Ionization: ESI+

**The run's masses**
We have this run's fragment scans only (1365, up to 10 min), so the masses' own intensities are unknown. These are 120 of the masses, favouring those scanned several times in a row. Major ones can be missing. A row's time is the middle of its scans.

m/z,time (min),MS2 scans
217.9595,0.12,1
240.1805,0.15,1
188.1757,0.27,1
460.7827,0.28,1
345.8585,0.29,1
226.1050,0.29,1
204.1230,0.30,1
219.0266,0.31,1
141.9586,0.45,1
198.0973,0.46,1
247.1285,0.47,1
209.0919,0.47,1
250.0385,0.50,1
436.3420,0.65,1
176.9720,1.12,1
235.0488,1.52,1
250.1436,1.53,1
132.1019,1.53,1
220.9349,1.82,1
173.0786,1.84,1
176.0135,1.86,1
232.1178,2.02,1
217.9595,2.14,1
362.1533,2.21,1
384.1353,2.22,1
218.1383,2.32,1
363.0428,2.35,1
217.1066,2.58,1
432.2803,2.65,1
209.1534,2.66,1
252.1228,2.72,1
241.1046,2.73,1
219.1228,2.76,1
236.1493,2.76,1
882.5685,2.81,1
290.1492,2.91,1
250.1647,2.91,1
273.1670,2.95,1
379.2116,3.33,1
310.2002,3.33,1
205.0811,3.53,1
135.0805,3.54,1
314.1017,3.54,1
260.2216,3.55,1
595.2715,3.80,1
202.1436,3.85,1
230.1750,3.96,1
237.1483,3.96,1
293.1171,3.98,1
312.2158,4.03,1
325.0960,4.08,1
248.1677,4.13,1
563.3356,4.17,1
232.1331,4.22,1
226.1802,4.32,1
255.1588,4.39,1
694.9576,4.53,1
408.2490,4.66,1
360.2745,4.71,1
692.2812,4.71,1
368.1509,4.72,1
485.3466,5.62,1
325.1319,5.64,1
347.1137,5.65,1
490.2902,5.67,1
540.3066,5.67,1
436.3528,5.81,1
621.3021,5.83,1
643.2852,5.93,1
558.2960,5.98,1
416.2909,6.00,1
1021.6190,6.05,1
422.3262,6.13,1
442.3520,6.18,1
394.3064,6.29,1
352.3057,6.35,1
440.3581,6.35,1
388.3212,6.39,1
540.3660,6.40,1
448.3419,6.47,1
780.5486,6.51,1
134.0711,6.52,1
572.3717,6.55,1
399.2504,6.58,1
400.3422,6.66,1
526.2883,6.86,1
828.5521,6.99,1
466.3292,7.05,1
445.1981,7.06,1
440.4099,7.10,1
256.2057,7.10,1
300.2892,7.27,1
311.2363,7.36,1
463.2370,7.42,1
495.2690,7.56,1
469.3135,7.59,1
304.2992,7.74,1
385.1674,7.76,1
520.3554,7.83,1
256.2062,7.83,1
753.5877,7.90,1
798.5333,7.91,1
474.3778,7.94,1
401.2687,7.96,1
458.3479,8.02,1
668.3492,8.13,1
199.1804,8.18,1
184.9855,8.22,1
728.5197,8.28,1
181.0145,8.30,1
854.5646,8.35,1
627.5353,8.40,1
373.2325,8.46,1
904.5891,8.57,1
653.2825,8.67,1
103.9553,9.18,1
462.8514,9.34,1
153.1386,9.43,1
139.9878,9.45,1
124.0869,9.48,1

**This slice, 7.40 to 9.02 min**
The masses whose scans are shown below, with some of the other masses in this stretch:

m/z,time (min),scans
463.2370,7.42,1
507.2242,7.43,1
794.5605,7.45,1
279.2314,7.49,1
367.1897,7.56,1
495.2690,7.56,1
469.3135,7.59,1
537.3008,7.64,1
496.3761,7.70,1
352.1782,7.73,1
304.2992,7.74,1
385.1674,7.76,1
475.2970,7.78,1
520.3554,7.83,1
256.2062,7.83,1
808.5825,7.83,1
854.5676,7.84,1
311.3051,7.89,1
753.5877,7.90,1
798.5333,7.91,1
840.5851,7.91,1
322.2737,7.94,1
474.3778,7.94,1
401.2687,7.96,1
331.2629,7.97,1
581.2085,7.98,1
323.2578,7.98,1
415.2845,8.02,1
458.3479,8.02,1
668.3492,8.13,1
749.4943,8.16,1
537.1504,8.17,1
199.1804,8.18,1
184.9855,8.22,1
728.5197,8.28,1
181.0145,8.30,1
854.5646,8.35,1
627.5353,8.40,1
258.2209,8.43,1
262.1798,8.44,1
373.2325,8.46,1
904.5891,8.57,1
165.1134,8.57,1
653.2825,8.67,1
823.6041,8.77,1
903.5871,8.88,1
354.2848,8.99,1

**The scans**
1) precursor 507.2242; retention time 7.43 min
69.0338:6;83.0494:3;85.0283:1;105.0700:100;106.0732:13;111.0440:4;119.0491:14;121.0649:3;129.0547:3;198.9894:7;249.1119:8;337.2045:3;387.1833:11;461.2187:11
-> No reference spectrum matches. No formula scored well. Losses from the precursor: CH2O2 to 461.2187. By mass alone: 105.0700 C8H9+, 69.0338 C4H5O+.

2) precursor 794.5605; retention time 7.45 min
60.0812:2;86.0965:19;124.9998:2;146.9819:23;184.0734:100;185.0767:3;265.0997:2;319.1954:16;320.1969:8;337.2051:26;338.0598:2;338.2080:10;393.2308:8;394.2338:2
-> Tentative composition C45H79NO8P+.

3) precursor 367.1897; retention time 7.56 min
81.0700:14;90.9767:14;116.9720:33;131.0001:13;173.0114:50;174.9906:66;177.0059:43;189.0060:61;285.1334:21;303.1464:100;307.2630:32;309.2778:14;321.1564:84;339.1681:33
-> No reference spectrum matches. No formula scored well. By mass alone: 81.0700 C6H9+.

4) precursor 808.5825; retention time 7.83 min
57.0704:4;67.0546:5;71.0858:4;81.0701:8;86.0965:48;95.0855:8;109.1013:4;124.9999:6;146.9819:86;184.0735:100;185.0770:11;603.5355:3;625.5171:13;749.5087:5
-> Tentative composition C44H84NNaO8P+.
Peak assignments: 57.0704: C4H9+; 67.0546: C5H7+; 81.0701: C6H9+; 86.0965: C5H12N+; 95.0855: C7H11+; 146.9819: C2H5NaO4P+; 749.5087: C41H75NaO8P+ (loss of C3H9N)

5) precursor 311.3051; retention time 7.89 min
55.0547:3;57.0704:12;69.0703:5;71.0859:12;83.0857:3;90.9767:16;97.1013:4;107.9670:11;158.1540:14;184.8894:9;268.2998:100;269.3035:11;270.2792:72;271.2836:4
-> The ion is C19H39N2O+. This ion alone may not settle the call.
Peak assignments: 57.0704: C4H9+; 69.0703: C5H9+; 71.0859: C5H11+; 158.1540: C9H20NO+; 268.2998: C18H38N+ (loss of HNCO); 270.2792: C17H36NO+ (loss of C2H3N)

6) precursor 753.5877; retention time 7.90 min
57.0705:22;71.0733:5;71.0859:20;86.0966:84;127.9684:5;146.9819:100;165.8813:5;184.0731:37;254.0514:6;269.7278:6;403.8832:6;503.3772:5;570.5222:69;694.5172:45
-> [M+Na]+ of SM 36:1;O2, C41H83N2O6P.
Peak assignments: 57.0705: C4H9+; 71.0859: C5H11+; 86.0966: C5H12N+; 146.9819: C2H5NaO4P+; 570.5222: C36H69NNaO2+; 694.5172: C38H74NNaO6P+ (loss of C3H9N)

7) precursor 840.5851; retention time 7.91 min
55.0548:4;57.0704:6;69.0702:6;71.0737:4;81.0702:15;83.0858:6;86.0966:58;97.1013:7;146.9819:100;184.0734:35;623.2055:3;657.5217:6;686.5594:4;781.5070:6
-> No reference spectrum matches. No formula scored well. By mass alone: 97.1013 C7H13+, 86.0966 C5H12N+, 83.0858 C6H11+, 81.0702 C6H9+, 69.0702 C5H9+, 57.0704 C4H9+.

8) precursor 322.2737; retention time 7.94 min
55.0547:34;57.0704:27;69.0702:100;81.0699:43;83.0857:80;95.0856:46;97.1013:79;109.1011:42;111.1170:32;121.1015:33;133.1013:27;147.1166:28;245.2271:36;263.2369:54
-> The ion is C20H36NO2+.
Peak assignments: 55.0547: C4H7+; 57.0704: C4H9+; 69.0702: C5H9+; 81.0699: C6H9+; 83.0857: C6H11+; 95.0856: C7H11+; 97.1013: C7H13+; 109.1011: C8H13+; 111.1170: C8H15+; 121.1015: C9H13+; 133.1013: C10H13+; 147.1166: C11H15+; 245.2271: C18H29+ (loss of C2H7NO2); 263.2369: C18H31O+ (loss of C2H5NO)

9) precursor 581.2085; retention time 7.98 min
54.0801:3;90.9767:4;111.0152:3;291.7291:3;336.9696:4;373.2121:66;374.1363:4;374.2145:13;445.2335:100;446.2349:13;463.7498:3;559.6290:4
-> Best formula C32H31F3N2O3S as [M+H]+; not identified further.

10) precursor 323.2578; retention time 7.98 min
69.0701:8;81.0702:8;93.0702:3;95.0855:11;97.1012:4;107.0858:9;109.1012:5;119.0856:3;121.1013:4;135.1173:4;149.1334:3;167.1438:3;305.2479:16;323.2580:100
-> Ion C20H35O3+, likely [M+H]+ of C20H34O3; structure open. Likely class: Hydroxy acids and derivatives.
Peak assignments: 69.0701: C5H9+; 81.0702: C6H9+; 93.0702: C7H9+; 95.0855: C7H11+; 97.1012: C7H13+; 107.0858: C8H11+; 109.1012: C8H13+; 119.0856: C9H11+; 121.1013: C9H13+; 135.1173: C10H15+; 149.1334: C11H17+; 167.1438: C11H19O+; 305.2479: C20H33O2+ (loss of H2O); 323.2580: C20H35O3+ precursor
Structure candidates for C20H34O3 [M+H]+, most likely first: CCCc1oc(CCCCCCCCCCC(=O)O)c(C)c1C: 0.19; CCCCCc1oc(CCCCCCCCC(=O)O)c(C)c1C: 0.10; not listed: 0.71

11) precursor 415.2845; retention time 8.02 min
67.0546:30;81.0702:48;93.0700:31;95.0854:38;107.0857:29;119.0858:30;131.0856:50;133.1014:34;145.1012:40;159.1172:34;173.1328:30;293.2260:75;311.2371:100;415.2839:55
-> Tentative composition C26H39O4+.
Peak assignments: 67.0546: C5H7+; 81.0702: C6H9+; 93.0700: C7H9+; 95.0854: C7H11+; 107.0857: C8H11+; 119.0858: C9H11+; 131.0856: C10H11+; 133.1014: C10H13+; 145.1012: C11H13+; 159.1172: C12H15+; 173.1328: C13H17+; 293.2260: C22H29+; 311.2371: C22H31O+; 415.2839: C26H39O4+ precursor

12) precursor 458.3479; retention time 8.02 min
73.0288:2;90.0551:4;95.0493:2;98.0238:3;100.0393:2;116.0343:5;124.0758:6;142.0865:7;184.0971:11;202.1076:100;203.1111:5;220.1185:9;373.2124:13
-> Ion C25H48NO6+, likely [M+H]+ of C25H47NO6; structure open.
Peak assignments: 90.0551: C3H8NO2+; 116.0343: C4H6NO3+; 124.0758: C7H10NO+; 142.0865: C7H12NO2+; 184.0971: C9H14NO3+; 202.1076: C9H16NO4+; 220.1185: C9H18NO5+
Structure candidates for C25H47NO6 [M+H]+, most likely first: CCCCCCCCCCCCCCCC(=O)OCC(C)(C)C(O)C(=O)NCCC(=O)O: 0.46; not listed: 0.54

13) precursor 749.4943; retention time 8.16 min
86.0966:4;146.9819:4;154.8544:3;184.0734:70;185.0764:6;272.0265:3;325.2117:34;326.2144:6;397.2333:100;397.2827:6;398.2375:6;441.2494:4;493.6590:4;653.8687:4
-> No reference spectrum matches. Tentative formulas, best first: C41H69N2O10+, score 0.15.

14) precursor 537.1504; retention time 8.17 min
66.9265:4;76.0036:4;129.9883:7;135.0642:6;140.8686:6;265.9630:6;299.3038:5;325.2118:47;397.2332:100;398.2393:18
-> Likely siloxane background ion. A better scan would help confirm this.

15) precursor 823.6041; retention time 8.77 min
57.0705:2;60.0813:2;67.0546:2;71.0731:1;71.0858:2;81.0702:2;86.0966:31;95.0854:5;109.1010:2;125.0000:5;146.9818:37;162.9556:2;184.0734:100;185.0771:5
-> Tentative composition C47H85NO8P+.

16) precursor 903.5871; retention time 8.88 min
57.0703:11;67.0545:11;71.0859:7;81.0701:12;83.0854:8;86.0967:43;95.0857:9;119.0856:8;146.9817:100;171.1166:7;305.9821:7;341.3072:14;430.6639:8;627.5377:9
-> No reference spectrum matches. No formula scored well. By mass alone: 171.1166 C13H15+, 119.0856 C9H11+, 95.0857 C7H11+, 86.0967 C5H12N+, 83.0854 C6H11+, 81.0701 C6H9+, 71.0859 C5H11+, 67.0545 C5H7+, 57.0703 C4H9+. Commonly read as 86.0967 (leucine or isoleucine immonium), though other structures fit.

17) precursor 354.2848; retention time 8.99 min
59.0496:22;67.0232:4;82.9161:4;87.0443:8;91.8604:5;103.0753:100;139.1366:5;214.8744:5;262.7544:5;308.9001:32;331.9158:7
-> Ion C17H40NO6+, likely [M+NH4]+ of C17H36O6; structure open. Likely class: Organooxygen compounds.
Peak assignments: 59.0496: C3H7O+; 87.0443: C4H7O2+; 103.0753: C5H11O2+
Structure candidates for C17H36O6 [M+NH4]+, most likely first: CCCCOCCOCCOCOCCOCCOCCCC: 0.21; CCCCCCOCCOCCOCCOCCOCCOC: 0.07; not listed: 0.72

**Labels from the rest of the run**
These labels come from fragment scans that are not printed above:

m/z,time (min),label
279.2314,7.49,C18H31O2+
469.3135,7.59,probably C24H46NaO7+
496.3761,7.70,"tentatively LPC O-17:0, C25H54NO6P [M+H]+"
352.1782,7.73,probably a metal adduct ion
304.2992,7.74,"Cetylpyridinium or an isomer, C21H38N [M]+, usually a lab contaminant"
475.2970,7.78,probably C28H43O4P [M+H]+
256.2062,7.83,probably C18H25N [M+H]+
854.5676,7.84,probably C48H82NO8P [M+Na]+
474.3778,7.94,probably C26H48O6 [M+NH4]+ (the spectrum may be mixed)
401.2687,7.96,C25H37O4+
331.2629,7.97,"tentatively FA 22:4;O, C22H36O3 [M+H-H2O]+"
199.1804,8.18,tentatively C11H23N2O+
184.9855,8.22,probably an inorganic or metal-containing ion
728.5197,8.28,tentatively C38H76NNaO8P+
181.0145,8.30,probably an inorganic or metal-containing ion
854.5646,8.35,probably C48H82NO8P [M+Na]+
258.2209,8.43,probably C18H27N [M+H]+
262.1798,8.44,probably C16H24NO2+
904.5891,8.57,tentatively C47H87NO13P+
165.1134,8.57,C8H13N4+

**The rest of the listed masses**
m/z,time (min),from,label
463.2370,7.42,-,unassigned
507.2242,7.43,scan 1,unassigned
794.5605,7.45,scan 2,perhaps an isotope peak of C45H79NO8P+
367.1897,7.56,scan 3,unassigned
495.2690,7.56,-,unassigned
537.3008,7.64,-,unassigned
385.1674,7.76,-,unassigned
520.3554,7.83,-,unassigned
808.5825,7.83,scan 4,tentatively C44H84NNaO8P+
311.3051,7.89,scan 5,probably C19H39N2O+
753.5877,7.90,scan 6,"SM 36:1;O2, C41H83N2O6P [M+Na]+"
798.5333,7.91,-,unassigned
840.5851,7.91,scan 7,unassigned
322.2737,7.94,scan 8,C20H36NO2+
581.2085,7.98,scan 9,probably C32H31F3N2O3S [M+H]+
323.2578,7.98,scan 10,probably C20H34O3 [M+H]+
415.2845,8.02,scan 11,tentatively C26H39O4+
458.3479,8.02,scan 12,probably C25H47NO6 [M+H]+
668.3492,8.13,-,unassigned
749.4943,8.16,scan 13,unassigned
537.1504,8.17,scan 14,probably a siloxane background ion
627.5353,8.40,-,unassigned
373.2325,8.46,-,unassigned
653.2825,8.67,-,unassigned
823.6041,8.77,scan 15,perhaps an isotope peak of C47H85NO8P+
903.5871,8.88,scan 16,unassigned
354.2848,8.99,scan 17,probably C17H36O6 [M+NH4]+